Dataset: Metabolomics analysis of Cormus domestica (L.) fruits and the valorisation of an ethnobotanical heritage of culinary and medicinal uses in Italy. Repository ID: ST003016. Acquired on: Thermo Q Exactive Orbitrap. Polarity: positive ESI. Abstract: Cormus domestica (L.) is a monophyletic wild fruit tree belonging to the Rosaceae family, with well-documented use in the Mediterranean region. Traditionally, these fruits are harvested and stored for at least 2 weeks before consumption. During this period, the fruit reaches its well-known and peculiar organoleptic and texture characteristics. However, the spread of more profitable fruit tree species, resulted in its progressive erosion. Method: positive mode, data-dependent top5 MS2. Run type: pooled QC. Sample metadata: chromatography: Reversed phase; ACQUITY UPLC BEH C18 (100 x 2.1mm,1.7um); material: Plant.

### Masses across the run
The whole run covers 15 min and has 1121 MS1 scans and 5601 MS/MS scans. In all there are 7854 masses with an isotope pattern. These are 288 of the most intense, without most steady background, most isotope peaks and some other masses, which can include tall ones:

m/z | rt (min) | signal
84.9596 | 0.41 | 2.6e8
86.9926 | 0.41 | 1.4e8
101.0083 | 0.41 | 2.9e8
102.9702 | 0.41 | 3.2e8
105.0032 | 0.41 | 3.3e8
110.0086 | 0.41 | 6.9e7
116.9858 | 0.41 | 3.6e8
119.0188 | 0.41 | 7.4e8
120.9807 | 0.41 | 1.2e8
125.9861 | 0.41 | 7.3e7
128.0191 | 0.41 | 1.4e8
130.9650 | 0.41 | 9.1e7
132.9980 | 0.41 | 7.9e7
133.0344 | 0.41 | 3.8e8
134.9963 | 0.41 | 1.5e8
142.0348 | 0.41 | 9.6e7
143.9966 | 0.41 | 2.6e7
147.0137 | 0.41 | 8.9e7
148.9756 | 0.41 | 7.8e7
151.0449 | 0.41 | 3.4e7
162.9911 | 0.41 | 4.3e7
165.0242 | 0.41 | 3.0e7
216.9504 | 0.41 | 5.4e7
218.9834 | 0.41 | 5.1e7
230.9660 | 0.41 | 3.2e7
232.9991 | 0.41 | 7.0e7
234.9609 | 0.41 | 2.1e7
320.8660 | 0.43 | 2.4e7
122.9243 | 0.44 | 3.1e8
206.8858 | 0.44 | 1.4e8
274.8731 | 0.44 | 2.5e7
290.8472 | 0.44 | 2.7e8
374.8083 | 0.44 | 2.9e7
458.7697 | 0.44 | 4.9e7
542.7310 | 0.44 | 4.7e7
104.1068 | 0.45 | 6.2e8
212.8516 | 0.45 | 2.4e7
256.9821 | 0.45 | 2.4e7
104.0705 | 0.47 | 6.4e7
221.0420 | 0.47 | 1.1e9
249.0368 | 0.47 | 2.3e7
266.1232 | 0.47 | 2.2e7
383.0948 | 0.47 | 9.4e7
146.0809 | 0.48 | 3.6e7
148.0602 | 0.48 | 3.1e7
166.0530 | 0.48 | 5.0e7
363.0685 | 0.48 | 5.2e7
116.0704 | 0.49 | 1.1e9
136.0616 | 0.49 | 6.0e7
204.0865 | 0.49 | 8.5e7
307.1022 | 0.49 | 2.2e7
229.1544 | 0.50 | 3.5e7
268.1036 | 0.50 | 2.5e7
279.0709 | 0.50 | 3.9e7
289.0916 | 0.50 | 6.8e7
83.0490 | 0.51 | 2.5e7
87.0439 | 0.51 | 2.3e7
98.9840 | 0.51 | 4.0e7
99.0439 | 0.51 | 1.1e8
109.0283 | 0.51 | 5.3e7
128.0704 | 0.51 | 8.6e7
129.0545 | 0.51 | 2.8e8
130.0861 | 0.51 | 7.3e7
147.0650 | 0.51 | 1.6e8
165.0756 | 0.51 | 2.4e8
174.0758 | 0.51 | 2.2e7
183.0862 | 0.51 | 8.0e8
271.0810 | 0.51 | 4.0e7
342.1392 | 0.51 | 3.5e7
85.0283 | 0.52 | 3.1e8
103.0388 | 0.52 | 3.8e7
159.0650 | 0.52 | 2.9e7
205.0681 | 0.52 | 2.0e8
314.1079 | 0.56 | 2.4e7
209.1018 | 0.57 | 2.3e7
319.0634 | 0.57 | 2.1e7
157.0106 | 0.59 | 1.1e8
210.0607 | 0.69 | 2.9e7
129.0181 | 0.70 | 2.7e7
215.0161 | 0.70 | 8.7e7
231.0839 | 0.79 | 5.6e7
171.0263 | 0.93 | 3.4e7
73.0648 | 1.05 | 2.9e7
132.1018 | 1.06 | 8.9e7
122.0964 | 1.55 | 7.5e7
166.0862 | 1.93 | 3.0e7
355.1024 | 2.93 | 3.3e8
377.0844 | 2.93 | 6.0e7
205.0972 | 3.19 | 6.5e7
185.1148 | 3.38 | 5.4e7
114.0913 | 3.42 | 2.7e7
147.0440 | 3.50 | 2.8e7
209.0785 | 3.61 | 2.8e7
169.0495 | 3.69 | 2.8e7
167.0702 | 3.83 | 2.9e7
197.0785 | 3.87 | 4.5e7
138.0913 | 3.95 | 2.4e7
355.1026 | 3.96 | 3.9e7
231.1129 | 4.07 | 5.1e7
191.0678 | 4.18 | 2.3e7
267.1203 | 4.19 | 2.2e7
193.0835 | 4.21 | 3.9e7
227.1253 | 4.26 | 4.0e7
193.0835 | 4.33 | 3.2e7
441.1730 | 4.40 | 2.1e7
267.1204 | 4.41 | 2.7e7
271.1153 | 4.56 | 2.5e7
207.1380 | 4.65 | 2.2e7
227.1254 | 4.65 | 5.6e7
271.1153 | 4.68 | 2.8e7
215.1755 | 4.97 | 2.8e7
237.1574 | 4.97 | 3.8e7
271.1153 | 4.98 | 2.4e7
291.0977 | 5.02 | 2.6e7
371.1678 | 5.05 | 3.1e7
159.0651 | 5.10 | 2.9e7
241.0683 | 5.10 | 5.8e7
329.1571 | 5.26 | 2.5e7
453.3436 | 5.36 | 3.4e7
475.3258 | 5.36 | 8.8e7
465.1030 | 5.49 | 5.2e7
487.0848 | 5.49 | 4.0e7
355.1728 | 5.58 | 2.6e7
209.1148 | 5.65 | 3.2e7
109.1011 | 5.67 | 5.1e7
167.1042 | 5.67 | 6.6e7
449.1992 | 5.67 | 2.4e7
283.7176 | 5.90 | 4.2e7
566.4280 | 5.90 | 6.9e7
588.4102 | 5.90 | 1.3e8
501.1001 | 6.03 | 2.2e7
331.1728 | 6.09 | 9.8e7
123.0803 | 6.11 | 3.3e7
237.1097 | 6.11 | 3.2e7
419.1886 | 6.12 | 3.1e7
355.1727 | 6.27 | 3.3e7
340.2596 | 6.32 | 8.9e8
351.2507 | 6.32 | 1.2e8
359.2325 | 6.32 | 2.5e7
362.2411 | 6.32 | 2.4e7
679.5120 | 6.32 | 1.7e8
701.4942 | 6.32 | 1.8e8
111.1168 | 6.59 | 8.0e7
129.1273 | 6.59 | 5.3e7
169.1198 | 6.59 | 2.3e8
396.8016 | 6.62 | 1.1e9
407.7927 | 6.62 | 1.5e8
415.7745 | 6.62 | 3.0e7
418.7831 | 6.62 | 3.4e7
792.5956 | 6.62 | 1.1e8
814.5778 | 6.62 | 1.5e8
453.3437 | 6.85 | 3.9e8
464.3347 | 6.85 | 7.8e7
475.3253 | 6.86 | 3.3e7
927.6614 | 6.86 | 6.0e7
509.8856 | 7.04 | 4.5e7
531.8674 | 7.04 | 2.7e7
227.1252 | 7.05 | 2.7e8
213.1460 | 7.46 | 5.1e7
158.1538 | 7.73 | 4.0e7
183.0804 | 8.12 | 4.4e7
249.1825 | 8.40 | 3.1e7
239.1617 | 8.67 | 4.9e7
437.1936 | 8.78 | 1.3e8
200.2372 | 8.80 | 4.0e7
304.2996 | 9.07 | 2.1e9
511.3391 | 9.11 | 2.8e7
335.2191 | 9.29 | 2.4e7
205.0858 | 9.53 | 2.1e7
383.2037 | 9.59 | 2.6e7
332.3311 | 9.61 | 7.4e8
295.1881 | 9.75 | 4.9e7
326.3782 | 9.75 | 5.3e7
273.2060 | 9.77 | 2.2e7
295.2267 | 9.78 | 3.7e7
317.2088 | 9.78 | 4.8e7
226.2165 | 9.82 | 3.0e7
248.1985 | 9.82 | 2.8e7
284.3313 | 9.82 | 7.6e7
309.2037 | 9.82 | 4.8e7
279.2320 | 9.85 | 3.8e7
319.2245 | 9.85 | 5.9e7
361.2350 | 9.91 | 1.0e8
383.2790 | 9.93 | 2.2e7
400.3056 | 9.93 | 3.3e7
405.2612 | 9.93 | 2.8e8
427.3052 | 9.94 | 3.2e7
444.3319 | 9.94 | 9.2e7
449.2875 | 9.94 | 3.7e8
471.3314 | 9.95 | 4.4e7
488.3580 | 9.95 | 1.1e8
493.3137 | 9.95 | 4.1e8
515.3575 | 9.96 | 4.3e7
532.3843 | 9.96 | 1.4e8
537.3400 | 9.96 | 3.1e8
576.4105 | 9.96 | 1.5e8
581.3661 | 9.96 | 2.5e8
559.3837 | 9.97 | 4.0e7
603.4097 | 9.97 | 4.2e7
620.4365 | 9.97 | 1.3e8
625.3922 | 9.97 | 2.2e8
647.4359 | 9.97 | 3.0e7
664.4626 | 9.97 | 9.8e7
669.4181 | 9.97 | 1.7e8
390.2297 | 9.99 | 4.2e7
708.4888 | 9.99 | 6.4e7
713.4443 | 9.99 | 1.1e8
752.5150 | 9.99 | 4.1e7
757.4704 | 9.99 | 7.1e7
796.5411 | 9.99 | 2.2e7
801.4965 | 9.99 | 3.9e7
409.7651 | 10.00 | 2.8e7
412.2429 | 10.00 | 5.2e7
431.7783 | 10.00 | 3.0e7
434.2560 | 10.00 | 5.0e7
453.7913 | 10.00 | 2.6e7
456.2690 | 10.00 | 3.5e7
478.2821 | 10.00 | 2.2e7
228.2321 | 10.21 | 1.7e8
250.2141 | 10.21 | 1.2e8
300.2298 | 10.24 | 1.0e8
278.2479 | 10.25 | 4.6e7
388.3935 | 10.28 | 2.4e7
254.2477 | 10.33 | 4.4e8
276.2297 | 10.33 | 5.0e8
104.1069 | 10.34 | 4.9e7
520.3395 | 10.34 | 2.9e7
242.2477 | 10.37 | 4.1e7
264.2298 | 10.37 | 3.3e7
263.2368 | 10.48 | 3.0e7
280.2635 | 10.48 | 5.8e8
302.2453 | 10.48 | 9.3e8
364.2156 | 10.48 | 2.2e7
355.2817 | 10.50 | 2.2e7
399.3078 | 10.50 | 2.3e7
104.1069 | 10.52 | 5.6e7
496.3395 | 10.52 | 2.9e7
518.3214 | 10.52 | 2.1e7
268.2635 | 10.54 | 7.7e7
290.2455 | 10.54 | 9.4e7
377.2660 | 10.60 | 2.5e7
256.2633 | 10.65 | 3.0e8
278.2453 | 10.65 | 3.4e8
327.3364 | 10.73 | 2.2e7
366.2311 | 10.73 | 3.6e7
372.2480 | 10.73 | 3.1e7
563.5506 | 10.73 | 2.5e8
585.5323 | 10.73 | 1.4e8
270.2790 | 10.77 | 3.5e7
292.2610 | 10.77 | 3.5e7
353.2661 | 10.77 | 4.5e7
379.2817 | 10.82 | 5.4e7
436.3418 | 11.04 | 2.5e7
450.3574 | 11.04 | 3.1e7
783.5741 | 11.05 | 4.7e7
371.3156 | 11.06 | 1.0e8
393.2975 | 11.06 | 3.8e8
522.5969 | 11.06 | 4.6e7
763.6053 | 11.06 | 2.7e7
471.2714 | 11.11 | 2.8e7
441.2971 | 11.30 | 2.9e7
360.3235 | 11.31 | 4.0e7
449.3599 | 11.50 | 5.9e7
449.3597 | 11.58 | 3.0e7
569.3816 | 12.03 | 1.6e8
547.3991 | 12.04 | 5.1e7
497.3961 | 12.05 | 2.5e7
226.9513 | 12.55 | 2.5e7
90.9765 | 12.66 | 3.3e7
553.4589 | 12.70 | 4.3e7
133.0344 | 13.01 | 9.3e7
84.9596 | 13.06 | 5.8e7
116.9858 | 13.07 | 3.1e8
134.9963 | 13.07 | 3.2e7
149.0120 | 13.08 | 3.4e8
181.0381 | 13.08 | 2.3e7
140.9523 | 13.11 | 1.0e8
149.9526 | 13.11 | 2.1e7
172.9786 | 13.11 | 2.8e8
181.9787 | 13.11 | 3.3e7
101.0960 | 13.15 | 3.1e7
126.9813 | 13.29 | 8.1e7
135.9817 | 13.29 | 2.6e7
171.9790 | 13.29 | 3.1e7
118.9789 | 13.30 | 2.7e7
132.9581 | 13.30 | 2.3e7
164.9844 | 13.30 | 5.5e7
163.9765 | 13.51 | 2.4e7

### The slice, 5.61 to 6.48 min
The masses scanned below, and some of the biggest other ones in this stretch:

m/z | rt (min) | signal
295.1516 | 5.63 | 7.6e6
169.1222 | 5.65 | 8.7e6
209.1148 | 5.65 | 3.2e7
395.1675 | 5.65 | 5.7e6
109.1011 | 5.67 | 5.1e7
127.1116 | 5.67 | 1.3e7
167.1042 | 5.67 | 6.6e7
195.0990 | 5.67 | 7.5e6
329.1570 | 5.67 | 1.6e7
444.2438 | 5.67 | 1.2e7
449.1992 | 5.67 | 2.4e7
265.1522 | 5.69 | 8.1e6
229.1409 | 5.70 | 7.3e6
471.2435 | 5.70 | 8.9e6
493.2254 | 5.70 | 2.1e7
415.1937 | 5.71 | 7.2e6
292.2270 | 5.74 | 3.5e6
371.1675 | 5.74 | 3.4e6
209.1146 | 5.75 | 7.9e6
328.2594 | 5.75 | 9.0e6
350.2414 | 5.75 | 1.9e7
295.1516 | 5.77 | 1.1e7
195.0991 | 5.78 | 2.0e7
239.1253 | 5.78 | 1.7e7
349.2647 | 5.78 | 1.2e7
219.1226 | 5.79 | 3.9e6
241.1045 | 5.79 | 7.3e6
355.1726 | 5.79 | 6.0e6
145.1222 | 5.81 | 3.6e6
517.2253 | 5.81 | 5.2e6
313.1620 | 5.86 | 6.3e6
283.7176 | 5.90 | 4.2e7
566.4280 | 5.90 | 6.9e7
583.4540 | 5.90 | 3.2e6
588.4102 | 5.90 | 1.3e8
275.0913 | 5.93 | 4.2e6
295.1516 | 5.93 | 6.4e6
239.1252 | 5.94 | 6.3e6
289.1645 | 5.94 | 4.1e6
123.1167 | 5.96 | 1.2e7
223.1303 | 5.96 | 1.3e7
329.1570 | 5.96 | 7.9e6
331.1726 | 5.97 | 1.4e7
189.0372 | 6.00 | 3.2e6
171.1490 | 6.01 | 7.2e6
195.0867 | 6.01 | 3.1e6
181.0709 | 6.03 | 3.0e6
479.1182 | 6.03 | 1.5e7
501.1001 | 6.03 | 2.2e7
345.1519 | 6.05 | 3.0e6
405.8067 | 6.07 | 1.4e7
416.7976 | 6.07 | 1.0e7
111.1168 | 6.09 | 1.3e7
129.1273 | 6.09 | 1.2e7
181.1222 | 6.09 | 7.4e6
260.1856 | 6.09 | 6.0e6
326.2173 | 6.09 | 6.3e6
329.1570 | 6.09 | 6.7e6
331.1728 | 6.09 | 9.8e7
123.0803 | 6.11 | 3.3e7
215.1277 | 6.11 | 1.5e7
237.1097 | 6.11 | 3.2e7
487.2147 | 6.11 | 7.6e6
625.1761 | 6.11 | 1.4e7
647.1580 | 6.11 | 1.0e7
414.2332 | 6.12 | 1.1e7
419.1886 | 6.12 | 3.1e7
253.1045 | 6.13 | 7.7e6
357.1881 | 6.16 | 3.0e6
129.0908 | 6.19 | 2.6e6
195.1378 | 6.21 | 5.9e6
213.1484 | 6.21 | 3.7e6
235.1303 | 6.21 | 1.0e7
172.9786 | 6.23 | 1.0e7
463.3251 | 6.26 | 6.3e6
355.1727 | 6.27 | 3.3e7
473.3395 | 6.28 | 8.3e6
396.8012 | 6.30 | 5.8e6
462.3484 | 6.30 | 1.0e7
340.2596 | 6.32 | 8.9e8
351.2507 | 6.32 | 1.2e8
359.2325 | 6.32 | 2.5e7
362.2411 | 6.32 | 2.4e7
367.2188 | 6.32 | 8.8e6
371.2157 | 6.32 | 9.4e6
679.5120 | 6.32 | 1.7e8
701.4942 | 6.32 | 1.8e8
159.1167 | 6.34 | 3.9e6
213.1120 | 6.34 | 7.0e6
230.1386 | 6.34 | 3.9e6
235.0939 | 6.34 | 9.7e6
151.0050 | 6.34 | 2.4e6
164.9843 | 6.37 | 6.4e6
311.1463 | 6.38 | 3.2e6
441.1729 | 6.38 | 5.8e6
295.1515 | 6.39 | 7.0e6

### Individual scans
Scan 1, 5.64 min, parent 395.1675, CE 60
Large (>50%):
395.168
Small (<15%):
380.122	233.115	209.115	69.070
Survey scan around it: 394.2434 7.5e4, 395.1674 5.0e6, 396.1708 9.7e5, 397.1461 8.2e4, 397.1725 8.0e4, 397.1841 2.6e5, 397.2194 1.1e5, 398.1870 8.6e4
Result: The ion is C18H28NaO8+.
Annotated peaks: 69.070 = C5H9+ | 209.115 = C10H18NaO3+ | 233.115 = C12H18NaO3+ | 395.168 = C18H28NaO8+ (precursor)

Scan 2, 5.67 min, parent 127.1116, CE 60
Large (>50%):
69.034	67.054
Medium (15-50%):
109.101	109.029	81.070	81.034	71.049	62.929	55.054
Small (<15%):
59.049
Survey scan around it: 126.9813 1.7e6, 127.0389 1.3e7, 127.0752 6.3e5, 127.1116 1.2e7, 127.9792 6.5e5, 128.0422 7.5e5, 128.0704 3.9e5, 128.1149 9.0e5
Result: The ion is C8H15O+.
Annotated peaks: 55.054 = C4H7+ (loss of C4H8O) | 59.049 = C3H7O+ (loss of C5H8) | 67.054 = C5H7+ (loss of C3H8O) | 69.034 = C4H5O+ (loss of C4H10) | 71.049 = C4H7O+ (loss of C4H8) | 81.070 = C6H9+ (loss of C2H6O) | 109.101 = C8H13+ (loss of H2O)

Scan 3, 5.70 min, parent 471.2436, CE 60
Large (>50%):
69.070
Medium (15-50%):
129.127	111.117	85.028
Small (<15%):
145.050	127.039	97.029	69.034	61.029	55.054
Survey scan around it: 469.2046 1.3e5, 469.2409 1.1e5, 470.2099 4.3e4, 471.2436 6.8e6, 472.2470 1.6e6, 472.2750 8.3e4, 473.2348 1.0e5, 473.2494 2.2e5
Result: [M+H]+ of C20H38O12; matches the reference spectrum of CC(C)CCC(O)CCOC1OC(CO)C(O)C(O)C1OC1OC(CO)C(O)C(O)C1O. A positional isomer or stereoisomer could give the same spectrum. Belongs to Lipids and lipid-like molecules > Fatty Acyls.
Annotated peaks: 55.054 = C4H7+ | 61.029 = C2H5O2+ | 69.034 = C4H5O+ | 69.070 = C5H9+ | 85.028 = C4H5O2+ | 97.029 = C5H5O2+ | 111.117 = C8H15+ | 127.039 = C6H7O3+ | 129.127 = C8H17O+

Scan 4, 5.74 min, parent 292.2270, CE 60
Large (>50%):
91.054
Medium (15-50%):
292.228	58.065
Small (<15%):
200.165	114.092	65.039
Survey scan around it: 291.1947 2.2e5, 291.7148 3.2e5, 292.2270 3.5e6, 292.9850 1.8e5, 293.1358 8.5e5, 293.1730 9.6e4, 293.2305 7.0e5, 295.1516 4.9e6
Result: C18H30NO2+; most likely C18H30NO2 as [M]+. No structure assigned.
Annotated peaks: 58.065 = C3H8N+ | 65.039 = C5H5+ | 91.054 = C7H7+ | 114.092 = C6H12NO+ | 200.165 = C11H22NO2+ (loss of C7H8) | 292.228 = C18H30NO2+ (precursor)
Structure candidates for C18H30NO2 [M]+, most likely first: C[N+](C)(CCCCCCCCC(=O)O)Cc1ccccc1 (in silico): 13% | not listed: 87%

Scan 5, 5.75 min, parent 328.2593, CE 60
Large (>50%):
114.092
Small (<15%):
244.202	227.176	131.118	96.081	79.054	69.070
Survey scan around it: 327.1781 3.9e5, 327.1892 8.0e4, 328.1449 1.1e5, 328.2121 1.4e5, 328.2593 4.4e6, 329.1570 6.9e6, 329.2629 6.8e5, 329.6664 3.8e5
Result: C17H34N3O3+; most likely C17H33N3O3 as [M+H]+. No structure assigned.
Annotated peaks: 69.070 = C5H9+ | 79.054 = C6H7+ | 96.081 = C6H10N+ | 114.092 = C6H12NO+ | 131.118 = C6H15N2O+ | 227.176 = C12H23N2O2+ | 244.202 = C12H26N3O2+ (loss of C5H8O)
Structure candidates for C17H33N3O3 [M+H]+, most likely first: CCCCC(=O)NCCCCCC(=O)NCCCCCC(N)=O (in silico): 15% | not listed: 85%

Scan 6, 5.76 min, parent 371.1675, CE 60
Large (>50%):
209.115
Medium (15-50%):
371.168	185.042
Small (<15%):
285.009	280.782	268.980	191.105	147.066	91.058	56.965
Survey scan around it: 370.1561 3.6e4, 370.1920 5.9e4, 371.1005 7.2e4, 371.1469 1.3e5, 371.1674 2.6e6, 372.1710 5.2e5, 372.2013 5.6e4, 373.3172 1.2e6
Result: C16H28NaO8+; most likely C16H28O8 as [M+Na]+. No structure assigned.
Annotated peaks: 185.042 = C6H10NaO5+ | 191.105 = C10H16NaO2+ | 209.115 = C10H18NaO3+ | 371.168 = C16H28NaO8+ (precursor)

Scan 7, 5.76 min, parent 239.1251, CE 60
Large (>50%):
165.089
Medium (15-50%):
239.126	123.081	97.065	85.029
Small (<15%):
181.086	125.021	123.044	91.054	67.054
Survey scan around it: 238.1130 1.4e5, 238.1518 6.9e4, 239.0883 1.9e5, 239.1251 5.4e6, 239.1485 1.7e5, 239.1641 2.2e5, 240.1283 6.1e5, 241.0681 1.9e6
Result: The ion is C11H20NaO4+. Another ion of the same compound would help confirm this.
Annotated peaks: 67.054 = C5H7+ | 85.029 = C4H5O2+ | 91.054 = C7H7+ | 97.065 = C6H9O+ | 123.044 = C7H7O2+ | 123.081 = C8H11O+ | 125.021 = C4H6NaO3+ | 165.089 = C8H14NaO2+ (loss of C3H6O2) | 239.126 = C11H20NaO4+ (precursor)

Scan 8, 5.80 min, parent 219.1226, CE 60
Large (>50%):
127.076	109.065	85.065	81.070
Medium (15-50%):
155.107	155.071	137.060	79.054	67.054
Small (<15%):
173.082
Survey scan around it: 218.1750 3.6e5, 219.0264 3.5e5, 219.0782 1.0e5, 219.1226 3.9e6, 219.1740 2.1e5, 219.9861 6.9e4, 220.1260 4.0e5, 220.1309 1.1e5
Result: C10H19O5+; most likely C10H18O5 as [M+H]+. No structure assigned.
Annotated peaks: 67.054 = C5H7+ | 79.054 = C6H7+ | 81.070 = C6H9+ | 85.065 = C5H9O+ | 109.065 = C7H9O+ | 127.076 = C7H11O2+ (loss of C3H8O3) | 137.060 = C8H9O2+ | 155.071 = C8H11O3+ | 155.107 = C9H15O2+ (loss of CH2O2 + H2O) | 173.082 = C8H13O4+ (loss of C2H6O)

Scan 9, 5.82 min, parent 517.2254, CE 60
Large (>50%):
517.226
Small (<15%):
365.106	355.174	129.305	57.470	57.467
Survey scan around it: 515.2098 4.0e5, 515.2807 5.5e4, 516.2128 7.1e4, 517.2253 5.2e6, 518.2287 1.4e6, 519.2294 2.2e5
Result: The ion is C22H38NaO12+.

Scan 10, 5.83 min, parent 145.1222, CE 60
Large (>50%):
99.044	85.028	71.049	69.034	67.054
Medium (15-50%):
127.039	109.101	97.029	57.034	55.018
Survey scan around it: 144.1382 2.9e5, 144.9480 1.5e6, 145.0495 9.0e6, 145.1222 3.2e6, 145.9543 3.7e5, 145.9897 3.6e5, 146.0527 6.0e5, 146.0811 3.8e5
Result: C8H17O2+; most likely C8H16O2 as [M+H]+. No structure assigned.
Annotated peaks: 55.018 = C3H3O+ | 57.034 = C3H5O+ (loss of C5H12O) | 67.054 = C5H7+ | 69.034 = C4H5O+ | 71.049 = C4H7O+ (loss of C4H10O) | 109.101 = C8H13+ (loss of 2 H2O)

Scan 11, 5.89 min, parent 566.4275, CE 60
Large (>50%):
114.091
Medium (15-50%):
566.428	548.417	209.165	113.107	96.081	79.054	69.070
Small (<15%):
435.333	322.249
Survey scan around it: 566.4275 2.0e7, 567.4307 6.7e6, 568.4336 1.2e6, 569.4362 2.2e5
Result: Best ion formula, uncertain: C30H56N5O5+.
Annotated peaks: 69.070 = C5H9+ | 79.054 = C6H7+ | 96.081 = C6H10N+ | 113.107 = C6H13N2+ | 114.091 = C6H12NO+ | 209.165 = C12H21N2O+ | 322.249 = C18H32N3O2+ | 435.333 = C24H43N4O3+ | 548.417 = C30H54N5O4+ (loss of H2O) | 566.428 = C30H56N5O5+ (precursor)

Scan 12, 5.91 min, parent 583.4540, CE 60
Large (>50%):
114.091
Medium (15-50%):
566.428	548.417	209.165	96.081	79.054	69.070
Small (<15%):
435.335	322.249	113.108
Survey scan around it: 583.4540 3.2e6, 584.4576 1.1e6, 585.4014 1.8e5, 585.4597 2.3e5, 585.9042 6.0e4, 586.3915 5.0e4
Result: Appears at about the same time as scan 11, and together they fit one molecule, C30H55N5O5, as [M+H]+ there and [M+NH4]+ here. Tentatively O=C1CCCCCNC(=O)CCCCCNC(=O)CCCCCNC(=O)CCCCCNC(=O)CCCCCN1 (C30H55N5O5, [M+NH4]+).
Annotated peaks: 69.070 = C5H9+ | 79.054 = C6H7+ | 96.081 = C6H10N+ | 113.108 = C6H13N2+ | 114.091 = C6H12NO+ | 209.165 = C12H21N2O+ | 322.249 = C18H32N3O2+ | 548.417 = C30H54N5O4+ (loss of H2O + NH3) | 566.428 = C30H56N5O5+ (loss of NH3)
Structure candidates for C30H55N5O5 [M+NH4]+, most likely first: O=C1CCCCCNC(=O)CCCCCNC(=O)CCCCCNC(=O)CCCCCNC(=O)CCCCCN1: 67% | not listed: 33%

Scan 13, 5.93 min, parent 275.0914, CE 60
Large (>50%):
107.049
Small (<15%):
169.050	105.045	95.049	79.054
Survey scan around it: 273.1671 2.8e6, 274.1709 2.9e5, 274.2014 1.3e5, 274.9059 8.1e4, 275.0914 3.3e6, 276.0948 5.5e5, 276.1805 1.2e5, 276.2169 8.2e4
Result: C15H14O5, seen as [M+H]+. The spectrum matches phloretin, O=C(CCc1ccc(O)cc1)c1c(O)cc(O)cc1O (MSI level 2). (Linear 1,3-diarylpropanoids).
Annotated peaks: 79.054 = C6H7+ | 107.049 = C7H7O+ hydroxybenzyl | 169.050 = C8H9O4+

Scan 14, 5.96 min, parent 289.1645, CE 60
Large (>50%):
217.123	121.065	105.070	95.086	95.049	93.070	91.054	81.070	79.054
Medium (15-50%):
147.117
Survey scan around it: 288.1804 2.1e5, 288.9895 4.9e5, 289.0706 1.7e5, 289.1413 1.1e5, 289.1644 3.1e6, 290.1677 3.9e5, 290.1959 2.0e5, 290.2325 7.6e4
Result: C14H25O6+; most likely C14H24O6 as [M+H]+. No structure assigned.
Annotated peaks: 79.054 = C6H7+ | 81.070 = C6H9+ | 91.054 = C7H7+ | 93.070 = C7H9+ | 95.049 = C6H7O+ | 95.086 = C7H11+ | 105.070 = C8H9+ | 121.065 = C8H9O+ | 147.117 = C11H15+ | 217.123 = C14H17O2+
Structure candidates for C14H24O6 [M+H]+, most likely first: 3,10-dihydroxy-4,9-dimethyldodec-6-enedioic acid, CC(CC=CCC(C)C(O)CC(=O)O)C(O)CC(=O)O: 38% | not listed: 62%

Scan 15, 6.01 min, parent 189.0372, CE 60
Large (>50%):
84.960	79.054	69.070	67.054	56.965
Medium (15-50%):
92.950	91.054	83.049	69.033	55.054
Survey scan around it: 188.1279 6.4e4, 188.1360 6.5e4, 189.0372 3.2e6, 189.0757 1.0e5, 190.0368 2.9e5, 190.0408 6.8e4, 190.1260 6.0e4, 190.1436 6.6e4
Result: Low-mass fragments fit 91.054 C7H7+.

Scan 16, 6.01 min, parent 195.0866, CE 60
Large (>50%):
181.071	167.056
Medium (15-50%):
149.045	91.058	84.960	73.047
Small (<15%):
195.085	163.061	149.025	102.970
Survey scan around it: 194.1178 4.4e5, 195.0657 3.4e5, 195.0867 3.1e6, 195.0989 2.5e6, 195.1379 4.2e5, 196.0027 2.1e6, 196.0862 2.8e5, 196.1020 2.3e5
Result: Precursor loses C2H4 to 167.056, C2H6O to 149.045. Low-mass fragments fit 163.061 C6H11O5+, 149.045 C5H9O5+. Candidate ion formulas, none certain: C8H19OS2+ 0.42. The spectrum may be mixed.

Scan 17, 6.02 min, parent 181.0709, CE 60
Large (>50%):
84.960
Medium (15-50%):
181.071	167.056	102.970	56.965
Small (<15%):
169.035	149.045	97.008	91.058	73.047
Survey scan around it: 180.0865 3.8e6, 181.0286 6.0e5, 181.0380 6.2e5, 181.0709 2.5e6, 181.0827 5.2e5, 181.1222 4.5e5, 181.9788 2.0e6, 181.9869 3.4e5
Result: Best ion formula, uncertain: C6H13O6+. Another ion of the same compound would help confirm this. Some main peaks are unassigned, so the spectrum may be mixed. The spectrum may be mixed.

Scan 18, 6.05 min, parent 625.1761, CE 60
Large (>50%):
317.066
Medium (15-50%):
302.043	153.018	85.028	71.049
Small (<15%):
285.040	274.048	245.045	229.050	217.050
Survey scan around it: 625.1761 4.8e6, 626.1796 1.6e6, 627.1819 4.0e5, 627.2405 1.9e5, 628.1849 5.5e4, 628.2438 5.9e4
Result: The ion is C28H33O16+. Likely class: Flavonoids.
Annotated peaks: 71.049 = C4H7O+ | 85.028 = C4H5O2+ | 153.018 = C7H5O4+ | 217.050 = C12H9O4+ | 229.050 = C13H9O4+ | 245.045 = C13H9O5+ | 285.040 = C15H9O6+ | 302.043 = C15H10O7+• | 317.066 = C16H13O7+

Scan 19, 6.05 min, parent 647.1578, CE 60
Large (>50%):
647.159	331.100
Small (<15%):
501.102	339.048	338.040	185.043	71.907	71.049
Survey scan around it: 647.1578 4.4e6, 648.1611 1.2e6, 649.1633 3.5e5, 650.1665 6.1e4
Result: [M+Na]+ of C28H32O16; probably isorhamnetin-3-O-rutinoside, COc1cc(-c2oc3cc(O)cc(O)c3c(=O)c2OC2OC(COC3OC(C)C(O)C(O)C3O)C(O)C(O)C2O)ccc1O or a near isomer. Likely class: Flavonoids.
Annotated peaks: 331.100 = C12H20NaO9+ | 339.048 = C16H12NaO7+ | 501.102 = C22H22NaO12+ | 647.159 = C28H32NaO16+ (precursor)

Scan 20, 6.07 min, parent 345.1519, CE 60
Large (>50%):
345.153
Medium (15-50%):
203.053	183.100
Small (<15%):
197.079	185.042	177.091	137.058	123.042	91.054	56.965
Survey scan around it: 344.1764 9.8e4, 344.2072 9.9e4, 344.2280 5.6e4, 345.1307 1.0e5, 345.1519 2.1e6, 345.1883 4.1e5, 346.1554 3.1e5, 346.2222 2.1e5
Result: C14H26NaO8+; most likely C14H26O8 as [M+Na]+. No structure assigned. Likely class: Fatty Acyls.
Annotated peaks: 91.054 = C7H7+ | 123.042 = C5H8NaO2+ | 137.058 = C6H10NaO2+ | 177.091 = C11H13O2+ | 183.100 = C8H16NaO3+ | 185.042 = C6H10NaO5+ | 197.079 = C8H14NaO4+ | 203.053 = C6H12NaO6+ | 345.153 = C14H26NaO8+ (precursor)

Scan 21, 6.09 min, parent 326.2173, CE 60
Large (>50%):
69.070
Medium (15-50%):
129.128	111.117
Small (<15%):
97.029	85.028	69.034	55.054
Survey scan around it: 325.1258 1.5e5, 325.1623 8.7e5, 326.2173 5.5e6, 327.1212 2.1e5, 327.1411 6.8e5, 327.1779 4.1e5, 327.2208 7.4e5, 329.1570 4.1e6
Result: The ion is C14H32NO7+. Likely class: Fatty Acyls.
Annotated peaks: 55.054 = C4H7+ | 69.070 = C5H9+ | 85.028 = C4H5O2+ | 111.117 = C8H15+ | 129.128 = C8H17O+

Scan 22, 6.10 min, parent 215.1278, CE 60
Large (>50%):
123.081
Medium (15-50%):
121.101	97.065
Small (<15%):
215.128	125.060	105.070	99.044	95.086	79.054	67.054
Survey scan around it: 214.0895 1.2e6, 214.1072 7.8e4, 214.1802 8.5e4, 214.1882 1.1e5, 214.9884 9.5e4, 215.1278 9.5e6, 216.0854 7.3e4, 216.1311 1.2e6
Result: C11H19O4+; most likely C11H18O4 as [M+H]+. No structure assigned.
Annotated peaks: 67.054 = C5H7+ | 79.054 = C6H7+ | 95.086 = C7H11+ | 97.065 = C6H9O+ | 99.044 = C5H7O2+ | 105.070 = C8H9+ | 121.101 = C9H13+ (loss of C2H6O4) | 123.081 = C8H11O+ (loss of C3H8O3) | 125.060 = C7H9O2+ (loss of C4H10O2) | 215.128 = C11H19O4+ (precursor)

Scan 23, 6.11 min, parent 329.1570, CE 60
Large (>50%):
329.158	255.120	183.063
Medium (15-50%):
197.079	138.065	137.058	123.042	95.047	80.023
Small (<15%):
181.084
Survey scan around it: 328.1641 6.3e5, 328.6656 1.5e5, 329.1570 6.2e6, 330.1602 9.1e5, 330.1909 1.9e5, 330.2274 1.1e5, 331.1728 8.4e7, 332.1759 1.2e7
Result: C14H26NaO7+; most likely C14H26O7 as [M+Na]+. No structure assigned.
Annotated peaks: 95.047 = C4H8NaO+ | 123.042 = C5H8NaO2+ | 137.058 = C6H10NaO2+ | 181.084 = C8H14NaO3+ | 183.063 = C7H12NaO4+ | 197.079 = C8H14NaO4+ | 255.120 = C11H20NaO5+ (loss of C3H6O2) | 329.158 = C14H26NaO7+ (precursor)

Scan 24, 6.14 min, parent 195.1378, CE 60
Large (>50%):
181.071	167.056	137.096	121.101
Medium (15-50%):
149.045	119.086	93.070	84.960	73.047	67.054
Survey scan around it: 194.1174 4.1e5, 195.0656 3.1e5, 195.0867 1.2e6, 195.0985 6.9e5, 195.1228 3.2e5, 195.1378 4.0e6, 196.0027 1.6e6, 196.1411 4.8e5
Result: The ion is C12H19O2+.
Annotated peaks: 67.054 = C5H7+ | 93.070 = C7H9+ | 119.086 = C9H11+ (loss of C3H8O2) | 121.101 = C9H13+ (loss of C3H6O2) | 137.096 = C9H13O+ (loss of C3H6O)

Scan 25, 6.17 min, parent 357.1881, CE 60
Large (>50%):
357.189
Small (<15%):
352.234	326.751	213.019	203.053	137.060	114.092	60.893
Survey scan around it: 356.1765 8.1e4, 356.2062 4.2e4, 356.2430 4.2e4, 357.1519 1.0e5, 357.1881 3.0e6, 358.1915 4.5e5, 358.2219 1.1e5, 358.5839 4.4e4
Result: Low-mass fragments fit 137.060 C8H9O2+, 114.092 C6H12NO+.

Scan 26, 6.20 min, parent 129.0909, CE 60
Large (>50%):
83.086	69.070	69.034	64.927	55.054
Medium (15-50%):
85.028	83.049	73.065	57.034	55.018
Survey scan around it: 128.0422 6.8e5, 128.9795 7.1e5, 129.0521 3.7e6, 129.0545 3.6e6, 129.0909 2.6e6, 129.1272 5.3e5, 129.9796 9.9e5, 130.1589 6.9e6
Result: C7H13O2+; most likely C7H12O2 as [M+H]+. No structure assigned.
Annotated peaks: 55.018 = C3H3O+ (loss of C4H10O) | 55.054 = C4H7+ (loss of C3H6O2) | 57.034 = C3H5O+ (loss of C4H8O) | 69.034 = C4H5O+ (loss of C3H8O) | 69.070 = C5H9+ (loss of C2H4O2) | 73.065 = C4H9O+ (loss of C3H4O) | 83.049 = C5H7O+ (loss of C2H6O) | 83.086 = C6H11+ (loss of CH2O2) | 85.028 = C4H5O2+ (loss of C3H8)

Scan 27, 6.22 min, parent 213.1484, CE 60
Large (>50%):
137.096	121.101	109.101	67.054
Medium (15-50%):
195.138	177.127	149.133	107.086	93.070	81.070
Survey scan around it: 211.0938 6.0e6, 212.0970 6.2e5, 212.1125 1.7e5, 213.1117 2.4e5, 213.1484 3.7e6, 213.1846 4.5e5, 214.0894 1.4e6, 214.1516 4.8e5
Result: The ion is C12H21O3+.
Annotated peaks: 67.054 = C5H7+ | 81.070 = C6H9+ | 93.070 = C7H9+ | 107.086 = C8H11+ | 109.101 = C8H13+ | 121.101 = C9H13+ (loss of C3H8O3) | 137.096 = C9H13O+ (loss of C3H8O2) | 149.133 = C11H17+ (loss of CH2O2 + H2O) | 177.127 = C12H17O+ (loss of 2 H2O) | 195.138 = C12H19O2+ (loss of H2O)

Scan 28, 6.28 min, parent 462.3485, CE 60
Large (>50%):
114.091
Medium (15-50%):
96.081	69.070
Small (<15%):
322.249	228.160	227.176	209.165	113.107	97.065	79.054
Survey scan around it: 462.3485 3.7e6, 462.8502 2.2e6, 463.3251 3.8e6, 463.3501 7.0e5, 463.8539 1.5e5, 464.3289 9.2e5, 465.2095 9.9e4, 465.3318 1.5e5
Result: Likely multiply charged ion. Another ion of the same compound would help confirm this.

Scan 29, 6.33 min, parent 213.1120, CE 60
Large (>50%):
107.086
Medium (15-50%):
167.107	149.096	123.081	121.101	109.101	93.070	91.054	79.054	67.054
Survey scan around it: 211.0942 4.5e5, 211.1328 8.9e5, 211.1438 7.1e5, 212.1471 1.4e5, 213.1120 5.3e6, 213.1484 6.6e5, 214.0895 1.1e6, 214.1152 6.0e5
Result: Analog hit: Dihydroactinidiolide | CC1(C)CCCC2(C)OC(=O)C=C12 | [M+H]+ | delta +31.9898 | +O2. That gives C11H16O4 ([M+H]+). The scaffold is a hypothesis.
Annotated peaks: 67.054 = C5H7+ | 79.054 = C6H7+ | 91.054 = C7H7+ | 93.070 = C7H9+ | 107.086 = C8H11+ | 109.101 = C8H13+ | 121.101 = C9H13+ (loss of C2H4O4) | 123.081 = C8H11O+ (loss of C3H6O3) | 167.107 = C10H15O2+ (loss of CH2O2)

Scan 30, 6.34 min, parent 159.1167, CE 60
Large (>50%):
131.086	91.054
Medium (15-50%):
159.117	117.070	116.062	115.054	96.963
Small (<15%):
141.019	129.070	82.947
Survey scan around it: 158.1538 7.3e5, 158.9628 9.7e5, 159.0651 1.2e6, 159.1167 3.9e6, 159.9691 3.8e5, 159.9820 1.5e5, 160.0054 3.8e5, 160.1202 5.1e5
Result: Best ion formula, uncertain: C12H15+.
Annotated peaks: 91.054 = C7H7+ (loss of C5H8) | 115.054 = C9H7+ (loss of C3H8) | 116.062 = C9H8+• | 117.070 = C9H9+ (loss of C3H6) | 129.070 = C10H9+ (loss of C2H6) | 131.086 = C10H11+ (loss of C2H4) | 159.117 = C12H15+ (precursor)

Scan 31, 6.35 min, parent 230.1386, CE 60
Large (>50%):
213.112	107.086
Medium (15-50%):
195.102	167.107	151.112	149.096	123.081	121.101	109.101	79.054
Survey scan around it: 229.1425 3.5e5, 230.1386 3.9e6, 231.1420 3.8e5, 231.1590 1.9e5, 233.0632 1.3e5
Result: Comes out with scan 29, and together they fit one molecule, C11H16O4, as [M+H]+ there and [M+NH4]+ here. That would make the ion C11H20NO4+.
Annotated peaks: 79.054 = C6H7+ | 107.086 = C8H11+ | 109.101 = C8H13+ | 121.101 = C9H13+ | 123.081 = C8H11O+ | 149.096 = C10H13O+ | 151.112 = C10H15O+ (loss of CH5NO3) | 167.107 = C10H15O2+ (loss of CH5NO2) | 195.102 = C11H15O3+ (loss of H2O + NH3) | 213.112 = C11H17O4+ (loss of NH3)

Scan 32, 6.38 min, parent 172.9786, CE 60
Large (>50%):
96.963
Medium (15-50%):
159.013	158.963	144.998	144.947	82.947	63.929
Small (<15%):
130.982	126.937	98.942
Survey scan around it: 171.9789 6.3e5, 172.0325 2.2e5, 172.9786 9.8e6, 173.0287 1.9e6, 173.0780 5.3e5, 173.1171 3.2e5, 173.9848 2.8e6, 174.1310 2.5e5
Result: Likely inorganic or metal-containing ion.

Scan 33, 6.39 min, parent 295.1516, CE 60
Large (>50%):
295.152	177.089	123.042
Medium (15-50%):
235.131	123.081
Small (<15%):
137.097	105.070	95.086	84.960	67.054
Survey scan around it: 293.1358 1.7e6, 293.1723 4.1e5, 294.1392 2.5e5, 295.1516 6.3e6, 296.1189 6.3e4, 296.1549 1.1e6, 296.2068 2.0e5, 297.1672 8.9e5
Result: Best ion formula, uncertain: C14H24NaO5+.
Annotated peaks: 67.054 = C5H7+ | 95.086 = C7H11+ | 105.070 = C8H9+ | 123.042 = C5H8NaO2+ | 123.081 = C8H11O+ | 137.097 = C9H13O+ | 177.089 = C9H14NaO2+ | 235.131 = C12H20NaO3+ (loss of C2H4O2) | 295.152 = C14H24NaO5+ (precursor)

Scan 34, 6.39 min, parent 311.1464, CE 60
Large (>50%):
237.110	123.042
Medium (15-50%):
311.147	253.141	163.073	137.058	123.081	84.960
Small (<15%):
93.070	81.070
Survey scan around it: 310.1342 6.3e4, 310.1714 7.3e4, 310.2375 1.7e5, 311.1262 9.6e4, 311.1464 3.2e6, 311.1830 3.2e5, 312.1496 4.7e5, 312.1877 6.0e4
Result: Best ion formula, uncertain: C14H24NaO6+.
Annotated peaks: 81.070 = C6H9+ | 93.070 = C7H9+ | 123.042 = C5H8NaO2+ | 123.081 = C8H11O+ | 137.058 = C6H10NaO2+ | 163.073 = C8H12NaO2+ | 237.110 = C11H18NaO4+ (loss of C3H6O2) | 253.141 = C12H22NaO4+ (loss of C2H2O2) | 311.147 = C14H24NaO6+ (precursor)

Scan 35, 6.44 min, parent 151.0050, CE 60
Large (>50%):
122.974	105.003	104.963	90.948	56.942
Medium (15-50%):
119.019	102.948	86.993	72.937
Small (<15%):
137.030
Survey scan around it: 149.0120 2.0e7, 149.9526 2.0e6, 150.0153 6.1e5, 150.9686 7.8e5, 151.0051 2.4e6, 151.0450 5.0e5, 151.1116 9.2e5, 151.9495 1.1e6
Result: Likely inorganic or metal-containing ion. The spectrum may be mixed.

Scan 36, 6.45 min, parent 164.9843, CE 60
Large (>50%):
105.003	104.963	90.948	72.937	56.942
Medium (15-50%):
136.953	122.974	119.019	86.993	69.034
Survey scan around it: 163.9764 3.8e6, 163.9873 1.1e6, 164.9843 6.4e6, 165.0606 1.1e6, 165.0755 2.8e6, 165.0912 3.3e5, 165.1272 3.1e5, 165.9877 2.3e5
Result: Likely inorganic or metal-containing ion.

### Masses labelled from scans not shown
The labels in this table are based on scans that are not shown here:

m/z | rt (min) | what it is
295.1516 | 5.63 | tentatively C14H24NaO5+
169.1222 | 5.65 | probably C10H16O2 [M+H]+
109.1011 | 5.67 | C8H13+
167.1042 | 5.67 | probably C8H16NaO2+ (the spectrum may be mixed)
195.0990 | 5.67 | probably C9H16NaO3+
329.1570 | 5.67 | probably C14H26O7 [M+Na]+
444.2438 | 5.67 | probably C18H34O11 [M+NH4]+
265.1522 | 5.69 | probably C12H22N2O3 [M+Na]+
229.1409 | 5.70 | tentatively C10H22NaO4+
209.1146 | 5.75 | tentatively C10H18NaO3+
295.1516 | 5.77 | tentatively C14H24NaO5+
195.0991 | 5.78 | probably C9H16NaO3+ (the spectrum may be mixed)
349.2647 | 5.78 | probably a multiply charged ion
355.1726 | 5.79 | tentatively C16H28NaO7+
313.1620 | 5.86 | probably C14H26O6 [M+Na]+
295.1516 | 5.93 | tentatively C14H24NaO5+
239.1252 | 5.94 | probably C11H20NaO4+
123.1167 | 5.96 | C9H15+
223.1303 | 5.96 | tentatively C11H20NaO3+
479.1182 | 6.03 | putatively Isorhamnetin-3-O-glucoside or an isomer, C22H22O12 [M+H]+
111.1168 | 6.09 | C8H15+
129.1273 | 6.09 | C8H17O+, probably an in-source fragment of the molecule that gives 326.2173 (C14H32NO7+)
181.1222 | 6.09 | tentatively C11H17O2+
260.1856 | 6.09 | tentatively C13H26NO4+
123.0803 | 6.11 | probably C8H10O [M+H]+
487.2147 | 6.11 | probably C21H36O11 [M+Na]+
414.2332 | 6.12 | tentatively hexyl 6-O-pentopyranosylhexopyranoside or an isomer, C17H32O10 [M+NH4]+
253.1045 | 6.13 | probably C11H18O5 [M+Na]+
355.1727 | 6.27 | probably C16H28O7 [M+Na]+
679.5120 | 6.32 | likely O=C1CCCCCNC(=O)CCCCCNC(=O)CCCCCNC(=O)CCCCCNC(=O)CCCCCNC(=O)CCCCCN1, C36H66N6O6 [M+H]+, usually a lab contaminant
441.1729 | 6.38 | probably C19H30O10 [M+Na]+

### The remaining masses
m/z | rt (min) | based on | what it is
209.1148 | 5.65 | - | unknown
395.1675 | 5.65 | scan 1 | C18H28NaO8+
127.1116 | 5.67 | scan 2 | C8H15O+
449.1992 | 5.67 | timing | probably [M+Na]+ of the molecule that gives 444.2438 (C18H34O11)
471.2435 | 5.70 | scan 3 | putatively CC(C)CCC(O)CCOC1OC(CO)C(O)C(O)C1OC1OC(CO)C(O)C(O)C1O or an isomer, C20H38O12 [M+H]+
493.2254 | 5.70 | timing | probably [M+Na]+ of the molecule that gives 471.2435 (C20H38O12)
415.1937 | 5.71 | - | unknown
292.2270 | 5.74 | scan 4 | probably C18H30NO2 [M]+
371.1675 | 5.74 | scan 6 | probably C16H28O8 [M+Na]+
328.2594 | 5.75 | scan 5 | probably C17H33N3O3 [M+H]+
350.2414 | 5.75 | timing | probably [M+Na]+ of the molecule that gives 328.2594 (C17H33N3O3)
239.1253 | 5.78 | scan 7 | probably C11H20NaO4+
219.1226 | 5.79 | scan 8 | probably C10H18O5 [M+H]+
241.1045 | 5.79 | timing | probably [M+Na]+ of the molecule that gives 219.1226 (C10H18O5)
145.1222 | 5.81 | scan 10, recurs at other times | probably C8H16O2 [M+H]+ (perhaps background, or a peak's tail)
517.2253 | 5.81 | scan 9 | probably C22H38NaO12+
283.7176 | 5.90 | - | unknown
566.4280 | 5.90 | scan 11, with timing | probably [M+H]+ of the molecule that gives 583.4540 (C30H55N5O5), usually a lab contaminant
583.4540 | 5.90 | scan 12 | tentatively O=C1CCCCCNC(=O)CCCCCNC(=O)CCCCCNC(=O)CCCCCNC(=O)CCCCCN1, C30H55N5O5 [M+NH4]+, usually a lab contaminant
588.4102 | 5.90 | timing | probably [M+Na]+ of the molecule that gives 583.4540 (C30H55N5O5), usually a lab contaminant
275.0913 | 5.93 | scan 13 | putatively phloretin, C15H14O5 [M+H]+
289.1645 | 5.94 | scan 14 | probably C14H24O6 [M+H]+
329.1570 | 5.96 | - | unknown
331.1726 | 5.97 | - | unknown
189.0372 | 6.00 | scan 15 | unknown
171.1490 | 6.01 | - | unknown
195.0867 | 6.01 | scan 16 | unknown
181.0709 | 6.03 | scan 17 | tentatively C6H13O6+ (the spectrum may be mixed)
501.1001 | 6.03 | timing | probably [M+Na]+ of the molecule that gives 479.1182 (putatively Isorhamnetin-3-O-glucoside or an isomer)
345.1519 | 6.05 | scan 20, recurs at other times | probably C14H26O8 [M+Na]+ (perhaps background, or a peak's tail)
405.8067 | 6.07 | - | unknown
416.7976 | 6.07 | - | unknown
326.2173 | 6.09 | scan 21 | C14H32NO7+
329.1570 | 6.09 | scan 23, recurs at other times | probably C14H26O7 [M+Na]+ (perhaps background, or a peak's tail)
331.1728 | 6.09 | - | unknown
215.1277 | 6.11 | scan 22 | probably C11H18O4 [M+H]+
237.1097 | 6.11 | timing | probably [M+Na]+ of the molecule that gives 215.1277 (C11H18O4)
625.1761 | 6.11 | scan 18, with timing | probably [M+H]+ of the molecule that gives 647.1580 (likely isorhamnetin-3-O-rutinoside or an isomer)
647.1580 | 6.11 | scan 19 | likely isorhamnetin-3-O-rutinoside or an isomer, C28H32O16 [M+Na]+
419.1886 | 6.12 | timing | probably [M+Na]+ of the molecule that gives 414.2332 (tentatively hexyl 6-O-pentopyranosylhexopyranoside or an isomer)
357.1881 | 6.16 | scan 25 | unknown
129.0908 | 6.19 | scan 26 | probably C7H12O2 [M+H]+
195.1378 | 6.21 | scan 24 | C12H19O2+
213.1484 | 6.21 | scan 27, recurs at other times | C12H21O3+ (perhaps background, or a peak's tail)
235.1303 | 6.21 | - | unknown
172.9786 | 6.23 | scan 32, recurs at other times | probably an inorganic or metal-containing ion (perhaps background, or a peak's tail)
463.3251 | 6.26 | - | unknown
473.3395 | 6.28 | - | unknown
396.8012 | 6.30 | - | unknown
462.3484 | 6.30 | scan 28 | probably a multiply charged ion
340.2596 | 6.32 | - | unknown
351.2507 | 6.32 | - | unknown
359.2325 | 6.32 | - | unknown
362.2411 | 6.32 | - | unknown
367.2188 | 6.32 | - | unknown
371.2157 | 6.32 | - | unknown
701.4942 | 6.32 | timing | probably [M+Na]+ of the molecule that gives 679.5120 (C36H66N6O6), usually a lab contaminant
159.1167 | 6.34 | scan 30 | tentatively C12H15+
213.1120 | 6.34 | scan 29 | probably C11H16O4 [M+H]+
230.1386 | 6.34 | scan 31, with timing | probably [M+NH4]+ of the molecule that gives 213.1120 (C11H16O4)
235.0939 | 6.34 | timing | probably [M+Na]+ of the molecule that gives 213.1120 (C11H16O4)
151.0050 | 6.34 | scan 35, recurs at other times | probably an inorganic or metal-containing ion (perhaps background, or a peak's tail)
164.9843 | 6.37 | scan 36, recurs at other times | probably an inorganic or metal-containing ion (perhaps background, or a peak's tail)
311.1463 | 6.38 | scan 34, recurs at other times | tentatively C14H24NaO6+ (perhaps background, or a peak's tail)
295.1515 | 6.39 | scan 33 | tentatively C14H24NaO5+

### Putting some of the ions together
- At 5.67 min, 2 masses probably come from one molecule, C18H34O11: 444.2438 [M+NH4]+ and 449.1992 [M+Na]+.
- At 5.70 min, 2 masses probably come from one molecule, putatively CC(C)CCC(O)CCOC1OC(CO)C(O)C(O)C1OC1OC(CO)C(O)C(O)C1O or an isomer (C20H38O12): 471.2435 [M+H]+ and 493.2254 [M+Na]+.
- At 5.75 min, 2 masses probably come from one molecule, C17H33N3O3: 328.2594 [M+H]+ and 350.2414 [M+Na]+.
- At 5.79 min, 2 masses probably come from one molecule, C10H18O5: 219.1226 [M+H]+ and 241.1045 [M+Na]+.
- At 5.90 min, 3 masses probably come from one molecule, tentatively O=C1CCCCCNC(=O)CCCCCNC(=O)CCCCCNC(=O)CCCCCNC(=O)CCCCCN1 (C30H55N5O5), usually a lab contaminant: 583.4540 [M+NH4]+, 566.4280 [M+H]+ and 588.4102 [M+Na]+.
- At 6.03 min, 2 masses probably come from one molecule, putatively Isorhamnetin-3-O-glucoside or an isomer (C22H22O12): 479.1182 [M+H]+ and 501.1001 [M+Na]+.
- At 6.11 min, 2 masses probably come from one molecule, likely isorhamnetin-3-O-rutinoside or an isomer (C28H32O16): 647.1580 [M+Na]+ and 625.1761 [M+H]+.
- At 6.11 min, 2 masses probably come from one molecule, C11H18O4: 215.1277 [M+H]+ and 237.1097 [M+Na]+.
- At 6.12 min, 2 masses probably come from one molecule, tentatively hexyl 6-O-pentopyranosylhexopyranoside or an isomer (C17H32O10): 414.2332 [M+NH4]+ and 419.1886 [M+Na]+.
- At 6.32 min, 2 masses probably come from one molecule, likely O=C1CCCCCNC(=O)CCCCCNC(=O)CCCCCNC(=O)CCCCCNC(=O)CCCCCNC(=O)CCCCCN1 (C36H66N6O6), usually a lab contaminant: 679.5120 [M+H]+ and 701.4942 [M+Na]+.
- At 6.34 min, 3 masses probably come from one molecule, C11H16O4: 213.1120 [M+H]+, 235.0939 [M+Na]+ and 230.1386 [M+NH4]+.